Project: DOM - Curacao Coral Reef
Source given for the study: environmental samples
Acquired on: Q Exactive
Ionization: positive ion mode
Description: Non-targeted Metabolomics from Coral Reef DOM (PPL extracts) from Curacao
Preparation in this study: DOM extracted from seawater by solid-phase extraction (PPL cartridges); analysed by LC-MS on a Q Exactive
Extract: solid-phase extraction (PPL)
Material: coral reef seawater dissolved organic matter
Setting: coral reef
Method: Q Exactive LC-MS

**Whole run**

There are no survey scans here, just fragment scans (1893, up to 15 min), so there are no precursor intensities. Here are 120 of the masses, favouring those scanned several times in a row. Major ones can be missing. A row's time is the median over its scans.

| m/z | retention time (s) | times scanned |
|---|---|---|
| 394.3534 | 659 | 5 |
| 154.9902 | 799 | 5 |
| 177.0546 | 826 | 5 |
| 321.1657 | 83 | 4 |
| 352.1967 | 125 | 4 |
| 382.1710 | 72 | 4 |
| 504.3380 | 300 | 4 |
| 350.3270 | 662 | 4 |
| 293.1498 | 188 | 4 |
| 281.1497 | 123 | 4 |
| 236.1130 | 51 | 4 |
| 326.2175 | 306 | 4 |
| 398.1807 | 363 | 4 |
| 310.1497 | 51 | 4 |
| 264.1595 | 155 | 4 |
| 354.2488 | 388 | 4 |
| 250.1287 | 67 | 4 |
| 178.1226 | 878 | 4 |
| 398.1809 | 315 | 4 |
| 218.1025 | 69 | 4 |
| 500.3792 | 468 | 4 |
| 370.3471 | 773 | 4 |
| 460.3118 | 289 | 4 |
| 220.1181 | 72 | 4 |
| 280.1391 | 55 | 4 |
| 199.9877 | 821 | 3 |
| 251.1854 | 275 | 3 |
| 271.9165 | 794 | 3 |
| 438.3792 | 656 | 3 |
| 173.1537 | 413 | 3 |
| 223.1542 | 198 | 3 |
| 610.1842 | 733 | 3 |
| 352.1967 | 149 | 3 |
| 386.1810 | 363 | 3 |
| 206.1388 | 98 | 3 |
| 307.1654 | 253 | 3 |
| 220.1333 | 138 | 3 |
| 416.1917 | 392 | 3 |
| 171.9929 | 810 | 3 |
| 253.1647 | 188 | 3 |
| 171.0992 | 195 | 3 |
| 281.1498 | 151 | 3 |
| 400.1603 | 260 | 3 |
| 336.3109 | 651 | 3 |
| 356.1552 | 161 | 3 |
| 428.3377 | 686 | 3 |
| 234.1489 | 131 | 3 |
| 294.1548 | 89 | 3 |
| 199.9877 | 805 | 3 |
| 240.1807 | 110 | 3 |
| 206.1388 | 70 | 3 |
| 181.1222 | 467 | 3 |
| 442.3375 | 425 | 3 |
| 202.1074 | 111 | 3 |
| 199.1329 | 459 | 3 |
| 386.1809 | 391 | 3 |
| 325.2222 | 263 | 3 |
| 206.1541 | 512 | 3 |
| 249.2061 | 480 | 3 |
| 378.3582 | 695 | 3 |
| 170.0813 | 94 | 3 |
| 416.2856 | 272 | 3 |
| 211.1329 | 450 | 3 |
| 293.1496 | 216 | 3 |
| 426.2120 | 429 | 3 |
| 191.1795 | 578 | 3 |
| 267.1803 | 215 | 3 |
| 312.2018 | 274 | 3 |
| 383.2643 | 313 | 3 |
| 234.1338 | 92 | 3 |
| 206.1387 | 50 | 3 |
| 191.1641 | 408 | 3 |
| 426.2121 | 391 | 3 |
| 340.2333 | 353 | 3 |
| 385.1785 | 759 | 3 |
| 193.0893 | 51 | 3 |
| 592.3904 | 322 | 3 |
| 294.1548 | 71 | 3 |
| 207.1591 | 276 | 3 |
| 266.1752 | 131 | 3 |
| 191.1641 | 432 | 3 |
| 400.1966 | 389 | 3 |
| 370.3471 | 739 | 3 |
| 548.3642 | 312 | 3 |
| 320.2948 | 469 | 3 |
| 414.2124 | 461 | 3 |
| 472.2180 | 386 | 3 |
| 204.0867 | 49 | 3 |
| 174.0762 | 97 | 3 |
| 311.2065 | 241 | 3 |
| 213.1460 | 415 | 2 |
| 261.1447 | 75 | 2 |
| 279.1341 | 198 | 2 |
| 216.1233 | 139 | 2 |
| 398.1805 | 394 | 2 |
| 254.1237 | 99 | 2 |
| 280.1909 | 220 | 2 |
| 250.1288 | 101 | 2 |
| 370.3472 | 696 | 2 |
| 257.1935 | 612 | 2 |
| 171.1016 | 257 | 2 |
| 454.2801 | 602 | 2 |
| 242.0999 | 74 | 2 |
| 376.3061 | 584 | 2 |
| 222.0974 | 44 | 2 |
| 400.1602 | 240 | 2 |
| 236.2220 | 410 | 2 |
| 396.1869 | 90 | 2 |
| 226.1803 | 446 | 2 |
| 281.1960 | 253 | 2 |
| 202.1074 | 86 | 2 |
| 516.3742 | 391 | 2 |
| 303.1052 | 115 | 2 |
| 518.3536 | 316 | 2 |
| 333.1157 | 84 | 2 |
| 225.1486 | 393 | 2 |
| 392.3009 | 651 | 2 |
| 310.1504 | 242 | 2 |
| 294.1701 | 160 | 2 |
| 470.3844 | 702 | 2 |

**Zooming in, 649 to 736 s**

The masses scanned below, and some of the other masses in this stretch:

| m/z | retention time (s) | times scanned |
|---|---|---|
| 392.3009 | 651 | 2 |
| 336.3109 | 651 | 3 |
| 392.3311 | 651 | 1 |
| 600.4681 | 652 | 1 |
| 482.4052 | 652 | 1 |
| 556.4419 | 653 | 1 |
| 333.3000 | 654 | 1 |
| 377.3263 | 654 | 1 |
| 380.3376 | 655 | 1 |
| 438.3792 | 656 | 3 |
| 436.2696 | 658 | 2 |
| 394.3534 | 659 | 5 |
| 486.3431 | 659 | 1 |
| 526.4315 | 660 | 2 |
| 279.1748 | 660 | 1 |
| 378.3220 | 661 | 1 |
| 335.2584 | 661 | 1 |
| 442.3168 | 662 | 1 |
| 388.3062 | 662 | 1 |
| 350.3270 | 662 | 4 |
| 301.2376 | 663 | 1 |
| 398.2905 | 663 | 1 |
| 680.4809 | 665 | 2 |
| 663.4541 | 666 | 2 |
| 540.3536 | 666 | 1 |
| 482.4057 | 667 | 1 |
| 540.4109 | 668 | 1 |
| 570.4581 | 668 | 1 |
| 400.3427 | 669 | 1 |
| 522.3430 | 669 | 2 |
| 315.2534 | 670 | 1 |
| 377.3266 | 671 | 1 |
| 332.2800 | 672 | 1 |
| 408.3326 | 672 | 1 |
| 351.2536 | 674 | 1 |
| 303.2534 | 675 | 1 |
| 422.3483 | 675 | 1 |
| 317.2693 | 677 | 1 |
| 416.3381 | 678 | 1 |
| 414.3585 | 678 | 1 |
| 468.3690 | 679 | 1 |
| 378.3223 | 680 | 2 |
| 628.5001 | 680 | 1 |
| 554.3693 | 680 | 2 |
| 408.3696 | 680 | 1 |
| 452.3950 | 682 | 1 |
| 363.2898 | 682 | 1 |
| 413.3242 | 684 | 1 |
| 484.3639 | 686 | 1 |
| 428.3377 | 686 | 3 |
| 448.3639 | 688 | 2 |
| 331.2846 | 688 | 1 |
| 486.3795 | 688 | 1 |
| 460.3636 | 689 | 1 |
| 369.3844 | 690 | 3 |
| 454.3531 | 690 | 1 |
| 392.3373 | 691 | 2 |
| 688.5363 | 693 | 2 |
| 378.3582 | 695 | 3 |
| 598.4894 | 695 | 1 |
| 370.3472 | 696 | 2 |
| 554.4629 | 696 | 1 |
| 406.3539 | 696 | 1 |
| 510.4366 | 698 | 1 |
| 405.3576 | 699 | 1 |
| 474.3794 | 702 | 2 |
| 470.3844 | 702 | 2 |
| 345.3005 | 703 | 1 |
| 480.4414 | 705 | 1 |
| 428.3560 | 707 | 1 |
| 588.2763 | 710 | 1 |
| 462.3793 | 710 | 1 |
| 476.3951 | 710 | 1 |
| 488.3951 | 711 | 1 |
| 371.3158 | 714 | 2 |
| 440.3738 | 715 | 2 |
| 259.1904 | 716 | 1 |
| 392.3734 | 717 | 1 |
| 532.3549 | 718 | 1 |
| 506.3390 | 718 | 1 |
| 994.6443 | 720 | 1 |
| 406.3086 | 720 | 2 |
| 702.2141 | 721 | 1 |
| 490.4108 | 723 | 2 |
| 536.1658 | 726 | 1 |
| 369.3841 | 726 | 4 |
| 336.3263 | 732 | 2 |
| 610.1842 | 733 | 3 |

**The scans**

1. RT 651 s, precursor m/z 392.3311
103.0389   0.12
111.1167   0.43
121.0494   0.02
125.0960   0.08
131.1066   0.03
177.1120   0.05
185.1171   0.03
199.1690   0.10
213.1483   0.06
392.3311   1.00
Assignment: Fragments with one fitting formula: 131.1066 C7H15O2+, 125.0960 C8H13O+, 121.0494 C4H9O4+, 111.1167 C8H15+, 103.0389 C4H7O3+. No formula scored well. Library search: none.

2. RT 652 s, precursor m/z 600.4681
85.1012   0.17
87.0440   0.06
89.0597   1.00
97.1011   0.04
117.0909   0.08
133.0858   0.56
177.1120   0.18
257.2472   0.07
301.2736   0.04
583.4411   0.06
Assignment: [M+NH4]+ of C30H62O10; a weak lead is CCCCCCCCCCOCC(C)OCC(C)OCCOCCOCCOCCOCCOCCOCCO or something close to it. Likely class: Organooxygen compounds.
Peak formulas, by exact mass: m/z 85.1012 C6H13+ | m/z 87.0440 C4H7O2+ | m/z 89.0597 C4H9O2+ | m/z 97.1011 C7H13+ | m/z 117.0909 C6H13O2+ | m/z 133.0858 C6H13O3+ | m/z 177.1120 C8H17O4+ | m/z 257.2472 C16H33O2+ | m/z 301.2736 C18H37O3+ | m/z 583.4411 C30H63O10+ (loss of NH3)

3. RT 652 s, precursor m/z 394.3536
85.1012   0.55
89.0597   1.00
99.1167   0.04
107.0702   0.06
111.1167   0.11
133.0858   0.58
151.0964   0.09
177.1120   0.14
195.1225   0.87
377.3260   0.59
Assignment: Neutral losses: NH3 to 377.3260. Fragments with one fitting formula: 151.0964 C6H15O4+, 133.0858 C6H13O3+, 111.1167 C8H15+, 107.0702 C4H11O3+, 89.0597 C4H9O2+, 85.1012 C6H13+. Possible markers: 133.0858 (polyethylene glycol unit), 89.0597 (polyethylene glycol unit). No formula scored well. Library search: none.

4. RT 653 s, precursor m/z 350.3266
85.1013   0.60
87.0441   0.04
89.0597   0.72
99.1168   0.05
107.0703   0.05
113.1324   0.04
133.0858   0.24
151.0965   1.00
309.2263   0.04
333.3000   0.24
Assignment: Likely formula C19H40O4 ([M+NH4]+, ion C19H44NO4+). Likely class: Organooxygen compounds.
Peak formulas, by exact mass: m/z 85.1013 C6H13+ | m/z 87.0441 C4H7O2+ | m/z 99.1168 C7H15+ | m/z 107.0703 C4H11O3+ | m/z 151.0965 C6H15O4+ (loss of C13H29N) | m/z 333.3000 C19H41O4+ (loss of NH3)
Structure candidates for C19H40O4 [M+NH4]+, most likely first: 2-[2-(2-tridecoxyethoxy)ethoxy]ethanol, CCCCCCCCCCCCCOCCOCCOCCO 46% | 2-[2-[2-(11-methyldodecoxy)ethoxy]ethoxy]ethanol, CC(C)CCCCCCCCCCOCCOCCOCCO 5% | CCCCCCCCCCCCOCCCOCCOCCO (in silico) 3% | none of these 46%

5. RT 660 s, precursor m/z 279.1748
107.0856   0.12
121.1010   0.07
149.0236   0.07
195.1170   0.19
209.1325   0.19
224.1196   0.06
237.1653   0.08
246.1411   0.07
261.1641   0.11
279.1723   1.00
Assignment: Neutral losses: H2O to 261.1641, C2H2O to 237.1653. Tentative formulas, best first: C20H23O+, score 0.92. If C20H23O+: fragments: 261.1641 C20H21+, 209.1325 C16H17+, 195.1170 C15H15+, 121.1010 C9H13+, 107.0856 C8H11+. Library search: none.

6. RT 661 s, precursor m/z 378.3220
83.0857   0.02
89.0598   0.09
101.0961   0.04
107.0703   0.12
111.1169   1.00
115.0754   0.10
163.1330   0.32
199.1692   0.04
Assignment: Likely formula C20H40O5 ([M+NH4]+, ion C20H44NO5+).
Peak formulas, by exact mass: m/z 107.0703 C4H11O3+ | m/z 111.1169 C8H15+ | m/z 115.0754 C6H11O2+ | m/z 163.1330 C8H19O3+ | m/z 199.1692 C12H23O2+

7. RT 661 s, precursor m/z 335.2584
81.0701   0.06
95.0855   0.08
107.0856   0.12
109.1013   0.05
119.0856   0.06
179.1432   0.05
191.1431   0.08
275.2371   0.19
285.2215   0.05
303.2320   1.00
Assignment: Likely formula C21H34O3 ([M+H]+, ion C21H35O3+).
Peak formulas, by exact mass: m/z 81.0701 C6H9+ | m/z 95.0855 C7H11+ | m/z 107.0856 C8H11+ | m/z 109.1013 C8H13+ | m/z 119.0856 C9H11+ | m/z 179.1432 C12H19O+ (loss of C9H16O2) | m/z 191.1431 C13H19O+ (loss of C8H16O2) | m/z 275.2371 C19H31O+ (loss of C2H4O2) | m/z 285.2215 C20H29O+ | m/z 303.2320 C20H31O2+ (loss of CH4O)

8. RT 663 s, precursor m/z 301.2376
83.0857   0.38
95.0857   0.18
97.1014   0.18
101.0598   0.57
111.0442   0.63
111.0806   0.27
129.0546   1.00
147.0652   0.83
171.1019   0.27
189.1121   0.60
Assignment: Likely formula C17H32O4 ([M+H]+, ion C17H33O4+). Likely class: Fatty Acyls.
Peak formulas, by exact mass: m/z 83.0857 C6H11+ | m/z 95.0857 C7H11+ | m/z 97.1014 C7H13+ | m/z 101.0598 C5H9O2+ | m/z 111.0442 C6H7O2+ | m/z 111.0806 C7H11O+ (loss of C10H22O3) | m/z 129.0546 C6H9O3+ (loss of C11H24O) | m/z 147.0652 C6H11O4+ (loss of C11H22) | m/z 171.1019 C9H15O3+ (loss of C8H18O) | m/z 189.1121 C9H17O4+ (loss of C8H16)

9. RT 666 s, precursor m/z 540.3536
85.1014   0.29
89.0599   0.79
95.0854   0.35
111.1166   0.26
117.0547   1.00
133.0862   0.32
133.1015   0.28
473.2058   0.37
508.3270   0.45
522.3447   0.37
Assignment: Best ion formula, uncertain: C29H50NO8+.
Peak formulas, by exact mass: m/z 85.1014 C6H13+ | m/z 95.0854 C7H11+ | m/z 111.1166 C8H15+ | m/z 117.0547 C5H9O3+ | m/z 133.1015 C10H13+ | m/z 508.3270 C28H46NO7+ (loss of CH4O)

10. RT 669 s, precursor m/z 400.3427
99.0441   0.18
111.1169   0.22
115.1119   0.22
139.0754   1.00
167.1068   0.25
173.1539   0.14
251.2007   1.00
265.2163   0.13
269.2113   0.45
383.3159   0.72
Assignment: Likely formula C23H42O4 ([M+NH4]+, ion C23H46NO4+).
Peak formulas, by exact mass: m/z 99.0441 C5H7O2+ | m/z 111.1169 C8H15+ | m/z 115.1119 C7H15O+ | m/z 139.0754 C8H11O2+ | m/z 167.1068 C10H15O2+ | m/z 173.1539 C10H21O2+ | m/z 269.2113 C16H29O3+ (loss of C7H17NO) | m/z 383.3159 C23H43O4+ (loss of NH3)

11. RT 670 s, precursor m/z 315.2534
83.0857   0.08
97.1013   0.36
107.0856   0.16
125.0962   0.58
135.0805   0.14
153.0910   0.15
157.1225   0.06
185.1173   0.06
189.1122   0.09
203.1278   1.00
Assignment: Likely formula C18H34O4 ([M+H]+, ion C18H35O4+). Likely class: Fatty Acyls.
Peak formulas, by exact mass: m/z 83.0857 C6H11+ | m/z 97.1013 C7H13+ | m/z 107.0856 C8H11+ | m/z 125.0962 C8H13O+ (loss of C10H22O3) | m/z 135.0805 C9H11O+ | m/z 153.0910 C9H13O2+ | m/z 157.1225 C9H17O2+ (loss of C9H18O2) | m/z 185.1173 C10H17O3+ (loss of C8H18O) | m/z 189.1122 C9H17O4+ (loss of C9H18) | m/z 203.1278 C10H19O4+ (loss of C8H16)

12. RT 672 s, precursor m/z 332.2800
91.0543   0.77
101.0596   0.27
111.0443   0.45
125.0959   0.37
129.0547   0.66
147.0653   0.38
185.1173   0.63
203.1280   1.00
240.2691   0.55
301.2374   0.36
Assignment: Comes out with scan 11, and the two masses fit one molecule, C18H34O4, as [M+H]+ there and [M+NH4]+ here. That would make the ion C18H38NO4+.
Peak formulas, by exact mass: m/z 91.0543 C7H7+ | m/z 101.0596 C5H9O2+ | m/z 111.0443 C6H7O2+ | m/z 125.0959 C8H13O+ | m/z 129.0547 C6H9O3+ | m/z 147.0653 C6H11O4+ (loss of C12H27N) | m/z 203.1280 C10H19O4+ (loss of C8H19N) | m/z 240.2691 C16H34N+ (loss of C2H4O4) | m/z 301.2374 C17H33O4+ (loss of CH5N)

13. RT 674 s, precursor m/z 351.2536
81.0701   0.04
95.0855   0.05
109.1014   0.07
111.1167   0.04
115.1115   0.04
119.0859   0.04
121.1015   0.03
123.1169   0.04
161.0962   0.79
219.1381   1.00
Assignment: Best ion formula, uncertain: C21H35O4+.
Peak formulas, by exact mass: m/z 81.0701 C6H9+ | m/z 95.0855 C7H11+ | m/z 109.1014 C8H13+ | m/z 115.1115 C7H15O+ | m/z 161.0962 C11H13O+ (loss of C10H22O3) | m/z 219.1381 C14H19O2+ (loss of C7H16O2)

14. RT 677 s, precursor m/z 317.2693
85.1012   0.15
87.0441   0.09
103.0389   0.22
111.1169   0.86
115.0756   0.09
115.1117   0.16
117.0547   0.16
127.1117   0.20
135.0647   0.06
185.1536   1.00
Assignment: Likely formula C18H36O4 ([M+H]+, ion C18H37O4+).
Peak formulas, by exact mass: m/z 85.1012 C6H13+ | m/z 87.0441 C4H7O2+ | m/z 103.0389 C4H7O3+ | m/z 111.1169 C8H15+ | m/z 115.0756 C6H11O2+ | m/z 115.1117 C7H15O+ | m/z 117.0547 C5H9O3+ | m/z 127.1117 C8H15O+ (loss of C10H22O3) | m/z 135.0647 C5H11O4+ (loss of C13H26) | m/z 185.1536 C11H21O2+ (loss of C7H16O2)

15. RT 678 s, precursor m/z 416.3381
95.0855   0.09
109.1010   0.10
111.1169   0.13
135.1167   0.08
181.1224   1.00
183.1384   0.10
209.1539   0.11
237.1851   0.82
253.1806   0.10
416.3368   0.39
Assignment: Best ion formula, uncertain: C23H46NO5+. A better scan would help confirm this.
Peak formulas, by exact mass: m/z 95.0855 C7H11+ | m/z 109.1010 C8H13+ | m/z 111.1169 C8H15+ | m/z 135.1167 C10H15+ | m/z 181.1224 C11H17O2+ | m/z 183.1384 C11H19O2+ | m/z 209.1539 C13H21O2+ | m/z 416.3368 precursor

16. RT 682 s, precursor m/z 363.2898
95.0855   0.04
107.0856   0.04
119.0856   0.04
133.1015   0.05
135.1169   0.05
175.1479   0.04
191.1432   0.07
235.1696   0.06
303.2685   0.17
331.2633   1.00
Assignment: The ion is C23H39O3+.
Peak formulas, by exact mass: m/z 133.1015 C10H13+ | m/z 135.1169 C10H15+ | m/z 191.1432 C13H19O+ (loss of C10H20O2) | m/z 235.1696 C15H23O2+ (loss of C8H16O) | m/z 303.2685 C21H35O+ (loss of C2H4O2) | m/z 331.2633 C22H35O2+ (loss of CH4O)

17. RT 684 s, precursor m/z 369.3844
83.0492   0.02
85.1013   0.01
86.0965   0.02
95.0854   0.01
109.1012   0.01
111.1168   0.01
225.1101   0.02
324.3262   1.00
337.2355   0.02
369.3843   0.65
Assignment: [M+H]+ of C23H48N2O; probably Stearamidopropyl dimethylamine, CCCCCCCCCCCCCCCCCC(=O)NCCCN(C)C or a near isomer. Likely class: Fatty Acyls.
Peak formulas, by exact mass: m/z 324.3262 C21H42NO+ (loss of C2H7N) | m/z 369.3843 precursor

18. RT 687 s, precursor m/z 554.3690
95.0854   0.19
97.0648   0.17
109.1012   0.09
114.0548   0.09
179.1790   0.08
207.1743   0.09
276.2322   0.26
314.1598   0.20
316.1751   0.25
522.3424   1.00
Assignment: Likely formula C30H51NO8 ([M+H]+, ion C30H52NO8+). Likely class: Peptidomimetics.
Peak formulas, by exact mass: m/z 95.0854 C7H11+ | m/z 97.0648 C6H9O+ | m/z 109.1012 C8H13+ | m/z 114.0548 C5H8NO2+ | m/z 179.1790 C13H23+ | m/z 207.1743 C14H23O+ | m/z 276.2322 C18H30NO+ | m/z 314.1598 C15H24NO6+ | m/z 316.1751 C15H26NO6+ | m/z 522.3424 C29H48NO7+ (loss of CH4O)

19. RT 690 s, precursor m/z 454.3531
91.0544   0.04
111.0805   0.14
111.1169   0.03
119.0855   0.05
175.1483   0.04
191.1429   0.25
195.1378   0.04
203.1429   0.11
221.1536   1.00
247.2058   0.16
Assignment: Best ion formula, uncertain: C26H48NO5+.
Peak formulas, by exact mass: m/z 91.0544 C7H7+ | m/z 111.0805 C7H11O+ | m/z 119.0855 C9H11+ | m/z 191.1429 C13H19O+ | m/z 195.1378 C12H19O2+ | m/z 203.1429 C14H19O+ | m/z 221.1536 C14H21O2+ | m/z 247.2058 C17H27O+

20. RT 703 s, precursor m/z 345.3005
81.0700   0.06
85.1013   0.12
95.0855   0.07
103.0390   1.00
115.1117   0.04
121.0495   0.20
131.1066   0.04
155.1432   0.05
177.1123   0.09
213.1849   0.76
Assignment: Likely formula C20H40O4 ([M+H]+, ion C20H41O4+).
Peak formulas, by exact mass: m/z 81.0700 C6H9+ | m/z 85.1013 C6H13+ | m/z 95.0855 C7H11+ | m/z 103.0390 C4H7O3+ | m/z 115.1117 C7H15O+ | m/z 121.0495 C4H9O4+ | m/z 155.1432 C10H19O+ (loss of C10H22O3) | m/z 213.1849 C13H25O2+ (loss of C7H16O2)

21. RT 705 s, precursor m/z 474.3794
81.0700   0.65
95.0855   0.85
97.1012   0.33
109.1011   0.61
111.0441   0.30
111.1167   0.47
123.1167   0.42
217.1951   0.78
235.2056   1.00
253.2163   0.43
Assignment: Likely formula C26H48O6 ([M+NH4]+, ion C26H52NO6+). A better scan would help confirm this.
Peak formulas, by exact mass: m/z 81.0700 C6H9+ | m/z 95.0855 C7H11+ | m/z 97.1012 C7H13+ | m/z 109.1011 C8H13+ | m/z 111.0441 C6H7O2+ | m/z 111.1167 C8H15+ | m/z 123.1167 C9H15+ | m/z 217.1951 C16H25+ | m/z 235.2056 C16H27O+ | m/z 253.2163 C16H29O2+

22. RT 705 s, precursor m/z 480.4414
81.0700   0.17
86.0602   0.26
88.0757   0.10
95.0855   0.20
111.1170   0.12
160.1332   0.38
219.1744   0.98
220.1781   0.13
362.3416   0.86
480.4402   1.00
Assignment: Best ion formula, uncertain: C30H58NO3+.
Peak formulas, by exact mass: m/z 81.0700 C6H9+ | m/z 86.0602 C4H8NO+ | m/z 88.0757 C4H10NO+ | m/z 95.0855 C7H11+ | m/z 111.1170 C8H15+ | m/z 160.1332 C8H18NO2+ | m/z 219.1744 C15H23O+ | m/z 362.3416 C24H44NO+ (loss of C6H14O2) | m/z 480.4402 precursor

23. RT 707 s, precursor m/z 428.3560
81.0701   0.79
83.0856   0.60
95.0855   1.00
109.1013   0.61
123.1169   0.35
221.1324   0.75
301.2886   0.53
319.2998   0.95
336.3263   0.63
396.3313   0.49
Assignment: Fragments with one fitting formula: 123.1169 C9H15+, 109.1013 C8H13+, 95.0855 C7H11+, 83.0856 C6H11+, 81.0701 C6H9+. Tentative formulas, best first: C25H50NO2S+, score 0.33. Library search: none.

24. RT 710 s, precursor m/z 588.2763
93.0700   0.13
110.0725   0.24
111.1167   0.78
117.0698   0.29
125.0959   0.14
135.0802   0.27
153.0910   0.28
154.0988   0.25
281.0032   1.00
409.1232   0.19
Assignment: Fragments with one fitting formula: 153.0910 C9H13O2+, 135.0802 C9H11O+, 125.0959 C8H13O+, 117.0698 C9H9+, 111.1167 C8H15+, 93.0700 C7H9+. No formula scored well. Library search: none.

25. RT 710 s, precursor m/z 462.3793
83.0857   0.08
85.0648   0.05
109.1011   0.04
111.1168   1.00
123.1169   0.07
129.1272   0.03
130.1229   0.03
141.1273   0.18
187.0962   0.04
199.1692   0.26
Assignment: Likely formula C25H48O6 ([M+NH4]+, ion C25H52NO6+).
Peak formulas, by exact mass: m/z 83.0857 C6H11+ | m/z 85.0648 C5H9O+ | m/z 111.1168 C8H15+ | m/z 123.1169 C9H15+ | m/z 141.1273 C9H17O+ | m/z 199.1692 C12H23O2+

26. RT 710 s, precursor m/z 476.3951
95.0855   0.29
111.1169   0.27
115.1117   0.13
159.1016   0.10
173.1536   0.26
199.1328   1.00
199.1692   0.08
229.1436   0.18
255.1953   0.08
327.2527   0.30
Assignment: Best ion formula, uncertain: C26H54NO6+. A better scan would help confirm this.
Peak formulas, by exact mass: m/z 95.0855 C7H11+ | m/z 111.1169 C8H15+ | m/z 115.1117 C7H15O+ | m/z 159.1016 C8H15O3+ | m/z 173.1536 C10H21O2+ | m/z 199.1328 C11H19O3+ | m/z 199.1692 C12H23O2+ | m/z 229.1436 C12H21O4+ | m/z 255.1953 C15H27O3+

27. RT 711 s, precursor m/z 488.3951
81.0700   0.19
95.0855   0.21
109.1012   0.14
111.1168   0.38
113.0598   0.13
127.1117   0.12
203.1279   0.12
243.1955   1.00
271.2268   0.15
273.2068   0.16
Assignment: Likely formula C27H50O6 ([M+NH4]+, ion C27H54NO6+). A better scan would help confirm this.
Peak formulas, by exact mass: m/z 81.0700 C6H9+ | m/z 95.0855 C7H11+ | m/z 109.1012 C8H13+ | m/z 111.1168 C8H15+ | m/z 113.0598 C6H9O2+ | m/z 127.1117 C8H15O+ | m/z 203.1279 C10H19O4+ | m/z 243.1955 C14H27O3+ | m/z 271.2268 C16H31O3+ | m/z 273.2068 C15H29O4+

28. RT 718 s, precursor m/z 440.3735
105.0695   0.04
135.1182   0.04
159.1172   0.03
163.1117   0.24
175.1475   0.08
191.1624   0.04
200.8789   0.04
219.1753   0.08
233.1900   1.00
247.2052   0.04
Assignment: Likely formula C26H46O4 ([M+NH4]+, ion C26H50NO4+). Likely class: Benzene and substituted derivatives. A better scan would help confirm this.
Peak formulas, by exact mass: m/z 163.1117 C11H15O+ | m/z 175.1475 C13H19+ | m/z 233.1900 C16H25O+

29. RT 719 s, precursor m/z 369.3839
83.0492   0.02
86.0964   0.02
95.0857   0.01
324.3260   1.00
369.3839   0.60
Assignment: [M+H]+ of C23H48N2O; probably Stearamidopropyl dimethylamine, CCCCCCCCCCCCCCCCCC(=O)NCCCN(C)C or a near isomer. Likely class: Fatty Acyls.
Peak formulas, by exact mass: m/z 324.3260 C21H42NO+ (loss of C2H7N) | m/z 369.3839 precursor

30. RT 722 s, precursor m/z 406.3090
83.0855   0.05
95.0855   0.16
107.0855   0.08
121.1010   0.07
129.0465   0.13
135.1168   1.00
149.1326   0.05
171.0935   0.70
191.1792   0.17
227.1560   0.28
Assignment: Fragments with one fitting formula: 135.1168 C10H15+, 121.1010 C9H13+, 107.0855 C8H11+, 95.0855 C7H11+. Tentative formulas, best first: C21H45NO4P+, score 0.09. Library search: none.

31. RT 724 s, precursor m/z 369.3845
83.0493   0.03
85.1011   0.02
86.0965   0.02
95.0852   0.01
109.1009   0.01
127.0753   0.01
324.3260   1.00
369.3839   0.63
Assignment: [M+H]+ of C23H48N2O; probably Stearamidopropyl dimethylamine, CCCCCCCCCCCCCCCCCC(=O)NCCCN(C)C or a near isomer. Likely class: Fatty Acyls.
Peak formulas, by exact mass: m/z 324.3260 C21H42NO+ (loss of C2H7N) | m/z 369.3839 precursor

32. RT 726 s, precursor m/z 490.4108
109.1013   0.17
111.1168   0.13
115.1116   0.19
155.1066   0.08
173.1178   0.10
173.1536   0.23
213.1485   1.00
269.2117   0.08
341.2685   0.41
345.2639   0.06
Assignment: Best ion formula, uncertain: C27H56NO6+.
Peak formulas, by exact mass: m/z 109.1013 C8H13+ | m/z 111.1168 C8H15+ | m/z 115.1116 C7H15O+ | m/z 155.1066 C9H15O2+ | m/z 173.1178 C9H17O3+ | m/z 173.1536 C10H21O2+ | m/z 213.1485 C12H21O3+ | m/z 269.2117 C16H29O3+ | m/z 345.2639 C19H37O5+ (loss of C8H19NO)

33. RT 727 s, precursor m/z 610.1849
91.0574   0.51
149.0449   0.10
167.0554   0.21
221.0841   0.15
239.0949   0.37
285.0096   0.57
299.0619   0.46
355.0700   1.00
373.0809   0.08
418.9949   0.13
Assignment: Reads as siloxane background ion.

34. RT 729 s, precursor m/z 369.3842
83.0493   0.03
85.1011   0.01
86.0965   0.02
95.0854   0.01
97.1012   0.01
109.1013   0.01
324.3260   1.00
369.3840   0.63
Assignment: [M+H]+ of C23H48N2O; probably Stearamidopropyl dimethylamine, CCCCCCCCCCCCCCCCCC(=O)NCCCN(C)C or a near isomer. Likely class: Fatty Acyls.
Peak formulas, by exact mass: m/z 324.3260 C21H42NO+ (loss of C2H7N) | m/z 369.3840 precursor

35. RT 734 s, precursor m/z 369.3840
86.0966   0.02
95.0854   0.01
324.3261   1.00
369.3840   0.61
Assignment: [M+H]+ of C23H48N2O; probably Stearamidopropyl dimethylamine, CCCCCCCCCCCCCCCCCC(=O)NCCCN(C)C or a near isomer. Likely class: Fatty Acyls.
Peak formulas, by exact mass: m/z 324.3261 C21H42NO+ (loss of C2H7N) | m/z 369.3840 precursor

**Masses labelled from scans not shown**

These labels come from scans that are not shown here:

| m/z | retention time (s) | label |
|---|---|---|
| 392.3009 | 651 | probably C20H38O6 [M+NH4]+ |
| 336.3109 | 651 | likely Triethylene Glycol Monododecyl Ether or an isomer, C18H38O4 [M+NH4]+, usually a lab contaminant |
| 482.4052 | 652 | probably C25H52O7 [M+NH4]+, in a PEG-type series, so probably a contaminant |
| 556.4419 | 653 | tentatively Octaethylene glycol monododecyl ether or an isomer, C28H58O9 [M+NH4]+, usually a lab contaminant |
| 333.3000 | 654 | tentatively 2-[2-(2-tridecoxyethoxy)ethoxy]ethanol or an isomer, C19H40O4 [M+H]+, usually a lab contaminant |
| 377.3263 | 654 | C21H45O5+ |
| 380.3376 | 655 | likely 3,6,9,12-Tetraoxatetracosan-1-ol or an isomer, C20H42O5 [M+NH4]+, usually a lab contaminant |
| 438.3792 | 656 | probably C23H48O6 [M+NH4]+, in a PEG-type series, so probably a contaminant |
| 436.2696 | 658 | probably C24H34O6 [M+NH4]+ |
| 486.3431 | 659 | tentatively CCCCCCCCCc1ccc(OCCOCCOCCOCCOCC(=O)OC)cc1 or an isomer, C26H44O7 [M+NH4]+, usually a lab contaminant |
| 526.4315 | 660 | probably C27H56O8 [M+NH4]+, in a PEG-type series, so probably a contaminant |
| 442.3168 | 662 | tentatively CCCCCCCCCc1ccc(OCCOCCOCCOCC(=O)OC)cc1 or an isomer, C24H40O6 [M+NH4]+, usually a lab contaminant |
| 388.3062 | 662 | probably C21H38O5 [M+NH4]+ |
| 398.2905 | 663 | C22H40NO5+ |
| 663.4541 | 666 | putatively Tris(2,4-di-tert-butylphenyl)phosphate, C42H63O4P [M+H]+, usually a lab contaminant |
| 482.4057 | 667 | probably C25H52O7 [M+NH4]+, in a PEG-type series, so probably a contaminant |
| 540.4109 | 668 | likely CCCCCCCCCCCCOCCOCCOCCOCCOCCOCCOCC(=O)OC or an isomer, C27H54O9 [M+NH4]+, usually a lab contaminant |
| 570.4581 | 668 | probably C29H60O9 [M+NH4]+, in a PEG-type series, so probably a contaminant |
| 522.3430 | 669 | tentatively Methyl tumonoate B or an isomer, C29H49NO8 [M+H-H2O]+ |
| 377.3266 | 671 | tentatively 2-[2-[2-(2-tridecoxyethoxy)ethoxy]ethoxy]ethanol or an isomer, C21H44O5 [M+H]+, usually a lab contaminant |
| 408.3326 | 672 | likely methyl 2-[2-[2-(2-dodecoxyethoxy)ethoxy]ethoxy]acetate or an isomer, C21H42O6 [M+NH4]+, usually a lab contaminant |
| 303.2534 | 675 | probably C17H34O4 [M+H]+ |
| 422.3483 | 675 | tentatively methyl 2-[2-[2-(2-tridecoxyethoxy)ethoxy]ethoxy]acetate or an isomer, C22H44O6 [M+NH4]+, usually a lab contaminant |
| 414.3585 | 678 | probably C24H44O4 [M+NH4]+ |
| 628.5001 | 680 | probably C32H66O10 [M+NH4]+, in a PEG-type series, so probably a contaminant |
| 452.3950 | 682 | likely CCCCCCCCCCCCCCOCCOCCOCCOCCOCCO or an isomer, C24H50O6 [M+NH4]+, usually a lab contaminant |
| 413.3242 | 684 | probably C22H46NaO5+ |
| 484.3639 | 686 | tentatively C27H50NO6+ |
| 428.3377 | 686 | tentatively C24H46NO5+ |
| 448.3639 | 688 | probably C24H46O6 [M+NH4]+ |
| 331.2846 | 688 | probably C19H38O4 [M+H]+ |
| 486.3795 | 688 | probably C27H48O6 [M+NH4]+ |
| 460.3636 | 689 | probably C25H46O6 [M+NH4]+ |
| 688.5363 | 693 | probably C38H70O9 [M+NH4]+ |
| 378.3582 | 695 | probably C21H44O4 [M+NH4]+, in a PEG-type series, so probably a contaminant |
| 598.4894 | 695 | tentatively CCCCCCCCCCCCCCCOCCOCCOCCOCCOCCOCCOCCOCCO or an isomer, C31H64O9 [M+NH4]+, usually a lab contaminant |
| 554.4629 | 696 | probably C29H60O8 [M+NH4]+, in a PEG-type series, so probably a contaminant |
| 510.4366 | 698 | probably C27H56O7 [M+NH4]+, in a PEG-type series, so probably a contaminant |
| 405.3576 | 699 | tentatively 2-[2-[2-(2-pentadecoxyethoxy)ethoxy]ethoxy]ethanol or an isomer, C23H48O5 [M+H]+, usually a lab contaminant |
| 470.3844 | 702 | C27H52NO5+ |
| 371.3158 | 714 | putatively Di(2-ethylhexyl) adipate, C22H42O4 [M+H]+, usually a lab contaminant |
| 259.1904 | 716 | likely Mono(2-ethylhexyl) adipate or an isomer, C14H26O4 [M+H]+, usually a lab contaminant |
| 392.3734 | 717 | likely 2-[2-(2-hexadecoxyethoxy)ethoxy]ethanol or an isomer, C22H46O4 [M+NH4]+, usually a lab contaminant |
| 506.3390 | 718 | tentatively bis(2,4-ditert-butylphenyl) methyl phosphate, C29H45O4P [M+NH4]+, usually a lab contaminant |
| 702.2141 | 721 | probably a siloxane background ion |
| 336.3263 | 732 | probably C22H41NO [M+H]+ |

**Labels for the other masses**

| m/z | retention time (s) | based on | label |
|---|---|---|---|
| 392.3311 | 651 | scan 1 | unknown |
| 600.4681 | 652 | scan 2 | tentatively CCCCCCCCCCOCC(C)OCC(C)OCCOCCOCCOCCOCCOCCOCCO or an isomer, C30H62O10 [M+NH4]+, usually a lab contaminant |
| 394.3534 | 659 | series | probably a PEG-type polymer or detergent, in a series 44.026 Da apart in neutral mass |
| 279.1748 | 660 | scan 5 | unknown |
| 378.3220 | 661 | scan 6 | probably C20H40O5 [M+NH4]+ |
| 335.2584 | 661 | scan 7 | probably C21H34O3 [M+H]+ |
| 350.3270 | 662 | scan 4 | probably C19H40O4 [M+NH4]+, in a PEG-type series, so probably a contaminant |
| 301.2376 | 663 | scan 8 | probably C17H32O4 [M+H]+ |
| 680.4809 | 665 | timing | probably [M+NH4]+ of the molecule that gives 663.4541 (putatively Tris(2,4-di-tert-butylphenyl)phosphate), usually a lab contaminant |
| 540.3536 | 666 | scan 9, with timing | probably [M+H]+ of the molecule that gives 522.3430 (tentatively Methyl tumonoate B or an isomer) |
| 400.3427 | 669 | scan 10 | probably C23H42O4 [M+NH4]+ |
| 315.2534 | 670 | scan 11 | probably C18H34O4 [M+H]+ |
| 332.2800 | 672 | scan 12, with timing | probably [M+NH4]+ of the molecule that gives 315.2534 (C18H34O4) |
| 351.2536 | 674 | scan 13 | tentatively C21H35O4+ |
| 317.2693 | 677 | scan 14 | probably C18H36O4 [M+H]+ |
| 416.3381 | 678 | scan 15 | tentatively C23H46NO5+ |
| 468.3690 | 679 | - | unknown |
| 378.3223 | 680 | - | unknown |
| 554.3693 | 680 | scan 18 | probably C30H51NO8 [M+H]+ |
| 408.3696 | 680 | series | probably a PEG-type polymer or detergent, in a series 44.026 Da apart in neutral mass |
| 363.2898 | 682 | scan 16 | C23H39O3+ |
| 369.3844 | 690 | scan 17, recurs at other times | likely Stearamidopropyl dimethylamine or an isomer, C23H48N2O [M+H]+, usually a lab contaminant (perhaps background, or a peak's tail) |
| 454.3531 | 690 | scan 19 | tentatively C26H48NO5+ |
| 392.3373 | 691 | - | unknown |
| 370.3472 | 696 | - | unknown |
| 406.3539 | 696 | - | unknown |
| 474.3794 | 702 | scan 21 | probably C26H48O6 [M+NH4]+ |
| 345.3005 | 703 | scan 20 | probably C20H40O4 [M+H]+ |
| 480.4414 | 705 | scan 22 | tentatively C30H58NO3+ |
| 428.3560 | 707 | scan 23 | unknown |
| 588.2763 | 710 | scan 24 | unknown |
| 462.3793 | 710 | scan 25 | probably C25H48O6 [M+NH4]+ |
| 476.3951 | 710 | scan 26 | tentatively C26H54NO6+ |
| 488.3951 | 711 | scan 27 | probably C27H50O6 [M+NH4]+ |
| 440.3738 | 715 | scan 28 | probably C26H46O4 [M+NH4]+ |
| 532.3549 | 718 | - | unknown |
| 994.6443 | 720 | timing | probably [2M+NH4]+ of the molecule that gives 506.3390 (tentatively bis(2,4-ditert-butylphenyl) methyl phosphate), usually a lab contaminant |
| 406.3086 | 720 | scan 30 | unknown |
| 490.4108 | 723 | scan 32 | tentatively C27H56NO6+ |
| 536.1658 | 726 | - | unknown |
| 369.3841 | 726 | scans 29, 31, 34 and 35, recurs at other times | likely Stearamidopropyl dimethylamine or an isomer, C23H48N2O [M+H]+, usually a lab contaminant (perhaps background, or a peak's tail) |
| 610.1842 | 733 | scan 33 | probably a siloxane background ion |

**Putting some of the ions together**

- At 666 s, 2 masses probably come from one molecule, putatively Tris(2,4-di-tert-butylphenyl)phosphate (C42H63O4P), usually a lab contaminant: 663.4541 [M+H]+ and 680.4809 [M+NH4]+.
- At 669 s, 2 masses probably come from one molecule, tentatively Methyl tumonoate B or an isomer (C29H49NO8): 522.3430 [M+H-H2O]+ and 540.3536 [M+H]+.
- At 670 s, 2 masses probably come from one molecule, C18H34O4: 315.2534 [M+H]+ and 332.2800 [M+NH4]+.
- At 718 s, 2 masses probably come from one molecule, tentatively bis(2,4-ditert-butylphenyl) methyl phosphate (C29H45O4P), usually a lab contaminant: 506.3390 [M+NH4]+ and 994.6443 [2M+NH4]+.